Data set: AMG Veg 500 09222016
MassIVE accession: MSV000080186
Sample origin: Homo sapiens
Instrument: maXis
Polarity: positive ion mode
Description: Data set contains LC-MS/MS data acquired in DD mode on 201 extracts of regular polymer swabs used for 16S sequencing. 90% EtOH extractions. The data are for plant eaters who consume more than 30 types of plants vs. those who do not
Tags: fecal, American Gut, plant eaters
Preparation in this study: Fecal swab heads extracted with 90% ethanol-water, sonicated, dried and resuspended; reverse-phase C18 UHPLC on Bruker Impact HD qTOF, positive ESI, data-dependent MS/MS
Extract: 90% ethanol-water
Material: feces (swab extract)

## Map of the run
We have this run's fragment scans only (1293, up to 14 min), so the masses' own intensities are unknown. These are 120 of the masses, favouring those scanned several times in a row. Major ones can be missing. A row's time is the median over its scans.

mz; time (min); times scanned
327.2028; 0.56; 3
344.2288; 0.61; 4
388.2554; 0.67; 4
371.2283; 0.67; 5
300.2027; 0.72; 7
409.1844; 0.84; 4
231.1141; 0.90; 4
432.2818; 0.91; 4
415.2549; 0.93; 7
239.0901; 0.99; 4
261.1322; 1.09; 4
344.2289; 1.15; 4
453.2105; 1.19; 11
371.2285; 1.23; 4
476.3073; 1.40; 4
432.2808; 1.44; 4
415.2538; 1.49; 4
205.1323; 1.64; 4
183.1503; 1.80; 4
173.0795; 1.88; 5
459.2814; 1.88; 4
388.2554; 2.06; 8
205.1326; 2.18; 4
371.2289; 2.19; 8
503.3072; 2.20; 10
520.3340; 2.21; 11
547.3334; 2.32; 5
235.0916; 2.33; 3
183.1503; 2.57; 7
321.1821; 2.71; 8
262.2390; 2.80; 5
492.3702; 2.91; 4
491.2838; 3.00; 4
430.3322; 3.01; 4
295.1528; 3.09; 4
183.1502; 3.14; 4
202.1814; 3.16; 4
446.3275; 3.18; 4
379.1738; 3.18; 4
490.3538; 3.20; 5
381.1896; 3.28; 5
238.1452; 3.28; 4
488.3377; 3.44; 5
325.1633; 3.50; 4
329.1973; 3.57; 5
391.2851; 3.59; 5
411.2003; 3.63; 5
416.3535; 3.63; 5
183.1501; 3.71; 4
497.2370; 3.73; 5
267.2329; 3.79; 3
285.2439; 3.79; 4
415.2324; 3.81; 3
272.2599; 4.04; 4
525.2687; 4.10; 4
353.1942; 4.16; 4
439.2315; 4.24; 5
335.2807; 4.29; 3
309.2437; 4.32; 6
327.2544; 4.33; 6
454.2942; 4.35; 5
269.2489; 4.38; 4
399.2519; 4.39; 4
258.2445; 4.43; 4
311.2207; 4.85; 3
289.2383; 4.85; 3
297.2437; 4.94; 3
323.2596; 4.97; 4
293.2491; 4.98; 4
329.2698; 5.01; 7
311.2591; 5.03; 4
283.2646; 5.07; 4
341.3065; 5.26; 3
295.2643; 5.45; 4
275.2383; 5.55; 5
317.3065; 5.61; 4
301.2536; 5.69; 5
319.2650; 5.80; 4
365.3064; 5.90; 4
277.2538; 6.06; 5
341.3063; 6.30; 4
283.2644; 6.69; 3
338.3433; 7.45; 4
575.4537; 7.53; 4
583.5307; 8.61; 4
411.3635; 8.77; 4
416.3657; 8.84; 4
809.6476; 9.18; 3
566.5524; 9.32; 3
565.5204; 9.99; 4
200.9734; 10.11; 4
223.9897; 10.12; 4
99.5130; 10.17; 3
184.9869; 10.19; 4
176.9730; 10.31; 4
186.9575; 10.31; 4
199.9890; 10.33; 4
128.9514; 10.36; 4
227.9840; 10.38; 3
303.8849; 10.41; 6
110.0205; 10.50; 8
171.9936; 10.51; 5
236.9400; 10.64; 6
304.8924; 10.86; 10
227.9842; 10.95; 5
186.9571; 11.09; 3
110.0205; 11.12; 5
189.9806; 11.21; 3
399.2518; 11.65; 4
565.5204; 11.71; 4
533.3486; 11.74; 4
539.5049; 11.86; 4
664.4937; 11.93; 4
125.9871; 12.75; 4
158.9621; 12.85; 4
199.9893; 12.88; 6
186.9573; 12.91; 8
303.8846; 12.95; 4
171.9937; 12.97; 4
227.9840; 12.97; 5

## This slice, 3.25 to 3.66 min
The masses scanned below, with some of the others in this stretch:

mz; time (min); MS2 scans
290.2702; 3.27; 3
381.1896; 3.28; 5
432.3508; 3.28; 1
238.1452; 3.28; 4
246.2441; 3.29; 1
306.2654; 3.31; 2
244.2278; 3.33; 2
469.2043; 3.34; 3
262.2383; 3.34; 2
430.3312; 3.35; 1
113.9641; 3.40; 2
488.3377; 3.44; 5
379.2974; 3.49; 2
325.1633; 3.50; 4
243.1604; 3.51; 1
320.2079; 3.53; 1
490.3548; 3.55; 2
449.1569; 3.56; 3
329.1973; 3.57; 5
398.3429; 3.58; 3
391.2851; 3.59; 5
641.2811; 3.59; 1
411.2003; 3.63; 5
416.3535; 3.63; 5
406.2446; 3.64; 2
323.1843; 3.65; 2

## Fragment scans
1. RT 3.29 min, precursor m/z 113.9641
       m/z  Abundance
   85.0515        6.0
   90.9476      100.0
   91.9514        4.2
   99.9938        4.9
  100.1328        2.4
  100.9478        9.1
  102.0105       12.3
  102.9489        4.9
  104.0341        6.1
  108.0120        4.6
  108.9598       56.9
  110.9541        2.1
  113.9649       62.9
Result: Likely inorganic or metal-containing ion.

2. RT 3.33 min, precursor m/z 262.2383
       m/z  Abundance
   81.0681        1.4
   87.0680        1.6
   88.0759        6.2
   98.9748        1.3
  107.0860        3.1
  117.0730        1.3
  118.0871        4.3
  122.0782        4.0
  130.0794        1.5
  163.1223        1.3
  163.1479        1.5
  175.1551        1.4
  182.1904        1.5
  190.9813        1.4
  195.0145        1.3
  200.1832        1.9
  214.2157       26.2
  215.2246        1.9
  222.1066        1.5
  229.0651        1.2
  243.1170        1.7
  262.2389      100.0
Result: Tentative composition C14H32NO3+. This scan alone may not settle the call.

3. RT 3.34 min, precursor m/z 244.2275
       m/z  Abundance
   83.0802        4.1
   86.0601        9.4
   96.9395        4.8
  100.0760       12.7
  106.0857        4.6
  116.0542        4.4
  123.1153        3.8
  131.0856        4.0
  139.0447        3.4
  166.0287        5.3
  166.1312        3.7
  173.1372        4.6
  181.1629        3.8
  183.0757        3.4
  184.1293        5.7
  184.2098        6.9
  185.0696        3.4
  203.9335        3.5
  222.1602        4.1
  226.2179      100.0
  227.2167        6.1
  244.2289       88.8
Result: Tentative composition C14H30NO2+. This ion alone may not settle the call.
Assigned peaks: 86.0601 C4H8NO+ (loss of C10H22O); 100.0760 C5H10NO+ (loss of C9H20O); 106.0857 C4H12NO2+ (loss of C10H18); 226.2179 C14H28NO+ (loss of H2O); 244.2289 C14H30NO2+ precursor

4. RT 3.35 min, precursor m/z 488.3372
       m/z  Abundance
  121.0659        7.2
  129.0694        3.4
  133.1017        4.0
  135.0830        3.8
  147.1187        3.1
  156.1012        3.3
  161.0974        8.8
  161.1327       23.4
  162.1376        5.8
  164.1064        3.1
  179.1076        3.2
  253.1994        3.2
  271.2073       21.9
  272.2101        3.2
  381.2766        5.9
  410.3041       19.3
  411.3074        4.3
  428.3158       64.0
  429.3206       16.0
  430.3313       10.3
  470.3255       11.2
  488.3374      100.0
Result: Likely formula C29H45NO5 ([M+H]+, ion C29H46NO5+). Class: Steroids and steroid derivatives.
Assigned peaks: 121.0659 C8H9O+; 129.0694 C10H9+; 133.1017 C10H13+; 161.0974 C11H13O+; 161.1327 C12H17+; 164.1064 C10H14NO+; 179.1076 C11H15O2+; 271.2073 C19H27O+; 410.3041 C24H42O5+•; 428.3158 C27H42NO3+ (loss of C2H4O2); 430.3313 C27H44NO3+ (loss of C2H2O2); 488.3374 C29H46NO5+ precursor

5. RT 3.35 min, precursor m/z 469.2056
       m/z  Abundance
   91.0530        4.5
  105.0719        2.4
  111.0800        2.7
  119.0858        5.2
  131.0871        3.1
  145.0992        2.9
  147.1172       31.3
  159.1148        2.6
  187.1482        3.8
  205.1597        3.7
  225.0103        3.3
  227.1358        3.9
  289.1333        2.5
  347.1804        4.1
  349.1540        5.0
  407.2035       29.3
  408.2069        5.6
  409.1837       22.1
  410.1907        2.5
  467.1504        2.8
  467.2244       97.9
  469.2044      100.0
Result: Losses from the precursor: C2H4O2 to 409.1837. Small ions: 147.1172 C11H15+, 119.0858 C9H11+.

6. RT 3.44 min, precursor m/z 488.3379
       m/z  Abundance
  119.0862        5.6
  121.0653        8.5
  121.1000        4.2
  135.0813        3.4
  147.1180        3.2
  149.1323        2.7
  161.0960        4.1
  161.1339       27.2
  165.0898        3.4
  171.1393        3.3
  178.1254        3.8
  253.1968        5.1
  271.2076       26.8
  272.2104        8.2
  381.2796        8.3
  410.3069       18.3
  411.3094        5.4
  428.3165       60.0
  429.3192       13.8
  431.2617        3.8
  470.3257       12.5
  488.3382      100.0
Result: Likely formula C29H45NO5 ([M+H]+, ion C29H46NO5+). Class: Steroids and steroid derivatives.
Assigned peaks: 119.0862 C9H11+; 121.0653 C8H9O+; 135.0813 C9H11O+; 147.1180 C11H15+; 149.1323 C11H17+; 161.0960 C11H13O+; 161.1339 C12H17+; 171.1393 C10H19O2+; 253.1968 C19H25+; 271.2076 C19H27O+; 381.2796 C26H37O2+ (loss of C3H9NO3); 410.3069 C27H40NO2+ (loss of C2H6O3); 428.3165 C27H42NO3+ (loss of C2H4O2); 470.3257 C29H44NO4+ (loss of H2O); 488.3382 C29H46NO5+ precursor

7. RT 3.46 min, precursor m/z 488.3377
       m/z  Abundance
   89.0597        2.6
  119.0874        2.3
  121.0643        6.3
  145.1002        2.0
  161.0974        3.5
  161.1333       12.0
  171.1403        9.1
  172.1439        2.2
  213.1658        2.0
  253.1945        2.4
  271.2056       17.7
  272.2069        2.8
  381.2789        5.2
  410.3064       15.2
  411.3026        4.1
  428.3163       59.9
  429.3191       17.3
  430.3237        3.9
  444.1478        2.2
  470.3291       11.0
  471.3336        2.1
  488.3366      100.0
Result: Likely formula C29H45NO5 ([M+H]+, ion C29H46NO5+).
Assigned peaks: 121.0643 C8H9O+; 161.0974 C11H13O+; 161.1333 C12H17+; 271.2056 C19H27O+; 381.2789 C26H37O2+ (loss of C3H9NO3); 410.3064 C27H40NO2+ (loss of C2H6O3); 428.3163 C27H42NO3+ (loss of C2H4O2); 470.3291 C29H44NO4+ (loss of H2O); 488.3366 C29H46NO5+ precursor

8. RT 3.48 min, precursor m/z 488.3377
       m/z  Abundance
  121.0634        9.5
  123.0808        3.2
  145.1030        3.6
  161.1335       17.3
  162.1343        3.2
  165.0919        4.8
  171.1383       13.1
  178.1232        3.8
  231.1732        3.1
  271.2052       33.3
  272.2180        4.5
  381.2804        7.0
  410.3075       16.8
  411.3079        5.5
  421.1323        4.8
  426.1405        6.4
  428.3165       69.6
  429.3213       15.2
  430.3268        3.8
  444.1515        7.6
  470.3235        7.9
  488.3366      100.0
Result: Likely formula C29H45NO5 ([M+H]+, ion C29H46NO5+).
Assigned peaks: 123.0808 C8H11O+; 161.1335 C12H17+; 165.0919 C10H13O2+; 171.1383 C10H19O2+; 178.1232 C11H16NO+; 271.2052 C19H27O+; 381.2804 C26H37O2+ (loss of C3H9NO3); 410.3075 C27H40NO2+ (loss of C2H6O3); 428.3165 C27H42NO3+ (loss of C2H4O2); 488.3366 C29H46NO5+ precursor

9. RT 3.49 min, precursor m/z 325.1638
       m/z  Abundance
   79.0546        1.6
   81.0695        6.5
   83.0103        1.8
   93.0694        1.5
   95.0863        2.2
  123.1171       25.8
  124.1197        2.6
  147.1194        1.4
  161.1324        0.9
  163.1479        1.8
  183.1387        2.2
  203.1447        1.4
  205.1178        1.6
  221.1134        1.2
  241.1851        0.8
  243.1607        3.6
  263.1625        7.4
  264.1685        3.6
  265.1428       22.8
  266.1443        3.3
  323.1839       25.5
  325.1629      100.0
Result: Likely formula C15H26O6 ([M+Na]+, ion C15H26NaO6+).
Assigned peaks: 79.0546 C6H7+; 81.0695 C6H9+; 83.0103 C2H4NaO2+; 93.0694 C7H9+; 95.0863 C7H11+; 123.1171 C9H15+; 163.1479 C12H19+ (loss of C3H7NaO6); 183.1387 C11H19O2+ (loss of C4H7NaO4); 243.1607 C13H23O4+ (loss of C2H3NaO2); 263.1625 C14H24NaO3+ (loss of CH2O3); 265.1428 C13H22NaO4+ (loss of C2H4O2); 325.1629 C15H26NaO6+ precursor
Possible structures for C15H26O6 [M+Na]+ (probability): 2,2-bis(acetyloxymethyl)heptyl acetate, CCCCCC(COC(C)=O)(COC(C)=O)COC(C)=O, p=0.08; (3,6-diacetyloxy-2,4-dimethylheptyl) acetate, CC(=O)OCC(C)C(OC(C)=O)C(C)CC(C)OC(C)=O, p=0.08; not listed, p=0.84

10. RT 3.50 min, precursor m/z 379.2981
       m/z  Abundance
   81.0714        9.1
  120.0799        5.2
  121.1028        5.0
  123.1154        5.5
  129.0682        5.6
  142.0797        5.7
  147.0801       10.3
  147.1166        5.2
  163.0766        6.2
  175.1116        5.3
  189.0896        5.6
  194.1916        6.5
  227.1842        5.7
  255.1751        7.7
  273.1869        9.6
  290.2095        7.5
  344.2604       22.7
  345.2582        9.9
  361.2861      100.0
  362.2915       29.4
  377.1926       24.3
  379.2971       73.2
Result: Tentative composition C22H39N2O3+. This scan alone may not settle the call.
Assigned peaks: 147.0801 C10H11O+; 147.1166 C11H15+; 163.0766 C10H11O2+; 175.1116 C12H15O+; 194.1916 C13H24N+ (loss of C9H15NO3); 344.2604 C22H34NO2+ (loss of H2O + NH3); 361.2861 C22H37N2O2+ (loss of H2O); 379.2971 C22H39N2O3+ precursor

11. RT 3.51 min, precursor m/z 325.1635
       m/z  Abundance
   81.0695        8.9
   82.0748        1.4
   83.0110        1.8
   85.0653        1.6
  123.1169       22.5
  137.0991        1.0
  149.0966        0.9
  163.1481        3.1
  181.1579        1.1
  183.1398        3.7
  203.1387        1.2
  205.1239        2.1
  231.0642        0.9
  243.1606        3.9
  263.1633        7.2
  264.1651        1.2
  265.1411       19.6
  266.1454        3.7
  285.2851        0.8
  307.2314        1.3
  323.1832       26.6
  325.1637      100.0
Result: Likely formula C15H26O6 ([M+Na]+, ion C15H26NaO6+).
Assigned peaks: 81.0695 C6H9+; 83.0110 C2H4NaO2+; 85.0653 C5H9O+; 123.1169 C9H15+; 163.1481 C12H19+ (loss of C3H7NaO6); 243.1606 C13H23O4+ (loss of C2H3NaO2); 263.1633 C14H24NaO3+ (loss of CH2O3); 265.1411 C13H22NaO4+ (loss of C2H4O2); 325.1637 C15H26NaO6+ precursor
Possible structures for C15H26O6 [M+Na]+ (probability): 2,2-bis(acetyloxymethyl)heptyl acetate, CCCCCC(COC(C)=O)(COC(C)=O)COC(C)=O, p=0.08; (3,6-diacetyloxy-2,4-dimethylheptyl) acetate, CC(=O)OCC(C)C(OC(C)=O)C(C)CC(C)OC(C)=O, p=0.08; not listed, p=0.84

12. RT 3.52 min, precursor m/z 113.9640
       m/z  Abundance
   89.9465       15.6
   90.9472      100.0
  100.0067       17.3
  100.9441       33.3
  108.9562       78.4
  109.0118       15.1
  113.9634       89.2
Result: Likely inorganic or metal-containing ion.

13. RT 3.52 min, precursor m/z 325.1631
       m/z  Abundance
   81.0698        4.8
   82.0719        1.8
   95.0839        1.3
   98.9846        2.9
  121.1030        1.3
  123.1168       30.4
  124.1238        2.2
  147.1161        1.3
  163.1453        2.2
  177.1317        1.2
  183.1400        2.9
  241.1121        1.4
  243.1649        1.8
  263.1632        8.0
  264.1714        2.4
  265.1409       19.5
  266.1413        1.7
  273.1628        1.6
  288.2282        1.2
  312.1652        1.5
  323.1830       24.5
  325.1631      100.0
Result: Likely formula C15H26O6 ([M+Na]+, ion C15H26NaO6+).
Assigned peaks: 81.0698 C6H9+; 123.1168 C9H15+; 263.1632 C14H24NaO3+ (loss of CH2O3); 265.1409 C13H22NaO4+ (loss of C2H4O2); 325.1631 C15H26NaO6+ precursor
Possible structures for C15H26O6 [M+Na]+ (probability): 2,2-bis(acetyloxymethyl)heptyl acetate, CCCCCC(COC(C)=O)(COC(C)=O)COC(C)=O, p=0.08; (3,6-diacetyloxy-2,4-dimethylheptyl) acetate, CC(=O)OCC(C)C(OC(C)=O)C(C)CC(C)OC(C)=O, p=0.08; not listed, p=0.84

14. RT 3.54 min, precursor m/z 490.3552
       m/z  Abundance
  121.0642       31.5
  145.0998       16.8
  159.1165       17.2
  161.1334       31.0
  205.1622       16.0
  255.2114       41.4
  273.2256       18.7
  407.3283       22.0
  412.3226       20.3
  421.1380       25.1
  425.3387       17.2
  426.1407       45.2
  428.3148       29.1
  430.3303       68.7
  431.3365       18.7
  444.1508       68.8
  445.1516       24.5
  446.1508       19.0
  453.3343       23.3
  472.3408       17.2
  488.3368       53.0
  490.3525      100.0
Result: Tentative composition C29H48NO5+.

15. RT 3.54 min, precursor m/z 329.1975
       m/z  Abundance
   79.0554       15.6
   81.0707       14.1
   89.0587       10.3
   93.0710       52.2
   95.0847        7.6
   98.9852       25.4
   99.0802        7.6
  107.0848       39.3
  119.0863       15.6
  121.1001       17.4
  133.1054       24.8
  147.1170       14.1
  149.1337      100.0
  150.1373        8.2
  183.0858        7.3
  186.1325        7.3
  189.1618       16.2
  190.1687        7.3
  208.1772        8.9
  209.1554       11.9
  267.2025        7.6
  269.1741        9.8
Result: Likely formula C17H28O6 ([M+H]+, ion C17H29O6+). Class: Carboxylic acids and derivatives. This scan alone may not settle the call.
Assigned peaks: 79.0554 C6H7+; 81.0707 C6H9+; 93.0710 C7H9+; 99.0802 C6H11O+; 119.0863 C9H11+; 147.1170 C11H15+ (loss of C6H14O6); 149.1337 C11H17+ (loss of C6H12O6); 183.0858 C6H15O6+ (loss of C11H14)

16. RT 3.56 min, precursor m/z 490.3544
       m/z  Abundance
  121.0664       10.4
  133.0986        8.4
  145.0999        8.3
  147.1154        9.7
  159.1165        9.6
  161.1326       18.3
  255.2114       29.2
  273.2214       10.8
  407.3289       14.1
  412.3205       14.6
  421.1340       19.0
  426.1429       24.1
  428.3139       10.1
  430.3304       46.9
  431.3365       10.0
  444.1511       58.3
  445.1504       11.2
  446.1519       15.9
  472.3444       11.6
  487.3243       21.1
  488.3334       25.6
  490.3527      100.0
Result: Tentative composition C29H48NO5+.

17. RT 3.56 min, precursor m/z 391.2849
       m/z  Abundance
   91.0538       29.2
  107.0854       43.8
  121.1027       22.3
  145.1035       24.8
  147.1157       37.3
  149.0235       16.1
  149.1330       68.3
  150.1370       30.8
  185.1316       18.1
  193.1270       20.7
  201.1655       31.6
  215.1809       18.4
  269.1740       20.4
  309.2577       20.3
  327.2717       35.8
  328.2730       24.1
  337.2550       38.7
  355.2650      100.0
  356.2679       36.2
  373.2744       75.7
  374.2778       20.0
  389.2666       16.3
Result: Ion formula C24H39O4+; adduct and structure open. This scan alone may not settle the call.

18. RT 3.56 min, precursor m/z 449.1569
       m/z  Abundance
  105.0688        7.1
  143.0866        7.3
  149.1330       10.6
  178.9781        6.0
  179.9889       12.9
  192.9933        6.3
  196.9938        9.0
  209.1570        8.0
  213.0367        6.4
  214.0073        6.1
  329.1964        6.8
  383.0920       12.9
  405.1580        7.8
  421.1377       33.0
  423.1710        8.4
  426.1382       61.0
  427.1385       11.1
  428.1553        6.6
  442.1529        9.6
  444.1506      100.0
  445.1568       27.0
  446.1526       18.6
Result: Small ions: 149.1330 C11H17+, 143.0866 C11H11+.

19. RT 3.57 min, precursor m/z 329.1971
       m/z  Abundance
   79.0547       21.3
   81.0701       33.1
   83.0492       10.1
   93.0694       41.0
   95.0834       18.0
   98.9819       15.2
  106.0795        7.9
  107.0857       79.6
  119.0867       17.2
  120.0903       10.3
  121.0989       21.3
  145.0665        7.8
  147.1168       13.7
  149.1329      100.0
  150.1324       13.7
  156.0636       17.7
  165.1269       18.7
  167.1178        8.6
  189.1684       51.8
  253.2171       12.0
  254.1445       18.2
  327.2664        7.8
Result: Likely formula C17H28O6 ([M+H]+, ion C17H29O6+). This scan alone may not settle the call.
Assigned peaks: 79.0547 C6H7+; 81.0701 C6H9+; 83.0492 C5H7O+; 93.0694 C7H9+; 107.0857 C8H11+; 119.0867 C9H11+; 147.1168 C11H15+ (loss of C6H14O6); 149.1329 C11H17+ (loss of C6H12O6); 165.1269 C11H17O+ (loss of C6H12O5)

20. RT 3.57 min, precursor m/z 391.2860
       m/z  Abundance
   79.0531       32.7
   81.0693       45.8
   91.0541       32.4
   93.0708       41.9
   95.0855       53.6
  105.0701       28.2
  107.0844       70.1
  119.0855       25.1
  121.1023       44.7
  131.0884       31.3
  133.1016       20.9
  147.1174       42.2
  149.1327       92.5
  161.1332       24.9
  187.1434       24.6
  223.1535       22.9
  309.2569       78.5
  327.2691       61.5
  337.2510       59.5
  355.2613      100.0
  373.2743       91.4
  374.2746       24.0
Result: Likely formula C24H38O4 ([M+H]+, ion C24H39O4+).

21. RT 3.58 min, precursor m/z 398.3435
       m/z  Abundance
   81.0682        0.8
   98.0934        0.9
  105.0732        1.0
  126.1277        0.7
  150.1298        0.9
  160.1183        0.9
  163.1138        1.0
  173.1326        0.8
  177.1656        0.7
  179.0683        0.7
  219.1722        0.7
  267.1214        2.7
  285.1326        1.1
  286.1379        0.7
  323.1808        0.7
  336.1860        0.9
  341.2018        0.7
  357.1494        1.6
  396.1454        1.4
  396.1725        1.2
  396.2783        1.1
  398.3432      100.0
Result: Tentative composition C27H44NO+. This scan alone may not settle the call.

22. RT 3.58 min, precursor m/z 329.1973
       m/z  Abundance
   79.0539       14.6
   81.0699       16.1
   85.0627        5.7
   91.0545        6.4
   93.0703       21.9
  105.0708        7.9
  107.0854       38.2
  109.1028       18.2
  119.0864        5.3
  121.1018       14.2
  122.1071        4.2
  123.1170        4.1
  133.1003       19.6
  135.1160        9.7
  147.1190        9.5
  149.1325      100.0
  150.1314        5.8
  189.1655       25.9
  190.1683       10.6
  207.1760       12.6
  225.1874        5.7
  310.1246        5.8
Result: Likely formula C17H28O6 ([M+H]+, ion C17H29O6+).
Assigned peaks: 79.0539 C6H7+; 81.0699 C6H9+; 91.0545 C7H7+; 93.0703 C7H9+; 105.0708 C8H9+; 107.0854 C8H11+; 119.0864 C9H11+; 121.1018 C9H13+; 123.1170 C9H15+; 149.1325 C11H17+ (loss of C6H12O6)

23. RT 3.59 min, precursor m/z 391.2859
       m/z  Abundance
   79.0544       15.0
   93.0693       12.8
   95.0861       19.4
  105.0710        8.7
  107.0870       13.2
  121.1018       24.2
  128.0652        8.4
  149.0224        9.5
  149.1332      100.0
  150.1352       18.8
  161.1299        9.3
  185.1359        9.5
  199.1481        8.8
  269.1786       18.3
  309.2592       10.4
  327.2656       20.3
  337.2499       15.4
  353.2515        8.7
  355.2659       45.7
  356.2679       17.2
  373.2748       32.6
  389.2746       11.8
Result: Ion formula C24H39O4+; adduct and structure open.
Assigned peaks: 79.0544 C6H7+; 93.0693 C7H9+; 95.0861 C7H11+; 105.0710 C8H9+; 121.1018 C9H13+; 149.1332 C11H17+; 199.1481 C15H19+ (loss of C9H20O4); 309.2592 C23H33+; 373.2748 C24H37O3+ (loss of H2O)

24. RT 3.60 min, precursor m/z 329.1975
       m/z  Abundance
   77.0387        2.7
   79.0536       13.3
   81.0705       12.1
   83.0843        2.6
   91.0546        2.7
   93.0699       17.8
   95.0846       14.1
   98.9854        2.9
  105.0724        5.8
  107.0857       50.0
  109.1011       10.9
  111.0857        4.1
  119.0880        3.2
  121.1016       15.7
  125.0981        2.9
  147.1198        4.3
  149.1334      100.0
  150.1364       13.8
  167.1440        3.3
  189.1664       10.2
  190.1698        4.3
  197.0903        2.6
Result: Likely formula C17H28O6 ([M+H]+, ion C17H29O6+).
Assigned peaks: 79.0536 C6H7+; 81.0705 C6H9+; 93.0699 C7H9+; 107.0857 C8H11+; 109.1011 C8H13+; 121.1016 C9H13+; 149.1334 C11H17+ (loss of C6H12O6)

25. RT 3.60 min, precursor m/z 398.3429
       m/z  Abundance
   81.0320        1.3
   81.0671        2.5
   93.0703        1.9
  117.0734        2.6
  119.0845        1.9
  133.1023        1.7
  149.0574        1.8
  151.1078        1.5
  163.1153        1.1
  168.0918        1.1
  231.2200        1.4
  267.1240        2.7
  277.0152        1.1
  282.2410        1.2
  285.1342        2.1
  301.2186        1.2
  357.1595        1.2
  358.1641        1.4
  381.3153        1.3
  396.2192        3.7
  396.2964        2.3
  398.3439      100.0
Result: Tentative composition C27H44NO+.

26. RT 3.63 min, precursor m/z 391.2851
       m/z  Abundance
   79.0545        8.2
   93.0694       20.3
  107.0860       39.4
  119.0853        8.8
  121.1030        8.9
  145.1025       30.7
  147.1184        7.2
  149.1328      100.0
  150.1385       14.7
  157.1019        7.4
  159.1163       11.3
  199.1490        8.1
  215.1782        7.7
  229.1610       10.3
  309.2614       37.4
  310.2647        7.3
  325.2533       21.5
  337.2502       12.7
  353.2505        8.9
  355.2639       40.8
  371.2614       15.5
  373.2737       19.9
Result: Level 3: C24H38O4 | [M+H]+ | 12-Ketolithocholic acid or isomer | CC(CCC(=O)O)C1CCC2C3CCC4CC(O)CCC4(C)C3CC(=O)C12C.
Assigned peaks: 93.0694 C7H9+; 107.0860 C8H11+; 119.0853 C9H11+; 145.1025 C11H13+; 149.1328 C11H17+; 157.1019 C12H13+; 159.1163 C12H15+; 199.1490 C15H19+ (loss of C9H20O4); 355.2639 C24H35O2+ (loss of 2 H2O); 373.2737 C24H37O3+ (loss of H2O)

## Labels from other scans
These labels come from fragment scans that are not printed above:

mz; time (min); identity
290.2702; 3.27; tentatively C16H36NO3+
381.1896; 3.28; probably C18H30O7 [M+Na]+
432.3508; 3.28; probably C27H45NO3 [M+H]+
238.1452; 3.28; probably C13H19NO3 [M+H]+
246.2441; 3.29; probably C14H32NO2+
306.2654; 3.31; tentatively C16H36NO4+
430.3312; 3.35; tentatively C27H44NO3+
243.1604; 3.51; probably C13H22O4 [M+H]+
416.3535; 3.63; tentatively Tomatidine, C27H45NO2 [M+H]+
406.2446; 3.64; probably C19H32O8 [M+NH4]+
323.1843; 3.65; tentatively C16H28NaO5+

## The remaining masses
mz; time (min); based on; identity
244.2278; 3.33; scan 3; tentatively C14H30NO2+
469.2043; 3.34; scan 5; unknown
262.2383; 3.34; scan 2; tentatively C14H32NO3+
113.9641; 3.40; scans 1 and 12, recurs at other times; probably an inorganic or metal-containing ion (perhaps background, or a peak's tail)
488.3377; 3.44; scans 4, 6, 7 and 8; probably C29H45NO5 [M+H]+
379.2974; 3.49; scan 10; tentatively C22H39N2O3+
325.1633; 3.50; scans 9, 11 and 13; probably C15H26O6 [M+Na]+
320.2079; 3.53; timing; probably [M+NH4]+ of the molecule that gives 325.1633 (C15H26O6)
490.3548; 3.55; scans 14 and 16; tentatively C29H48NO5+
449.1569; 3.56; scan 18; unknown
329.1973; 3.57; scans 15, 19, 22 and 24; probably C17H28O6 [M+H]+
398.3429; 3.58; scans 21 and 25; tentatively C27H44NO+
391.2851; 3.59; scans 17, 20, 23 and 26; tentatively 12-Ketolithocholic acid or an isomer, C24H38O4 [M+H]+
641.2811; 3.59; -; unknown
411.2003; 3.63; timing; probably [M+Na]+ of the molecule that gives 406.2446 (C19H32O8)

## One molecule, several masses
- At 3.50 min, 2 masses probably come from one molecule, C15H26O6: 325.1633 [M+Na]+ and 320.2079 [M+NH4]+.
- At 3.64 min, 2 masses probably come from one molecule, C19H32O8: 406.2446 [M+NH4]+ and 411.2003 [M+Na]+.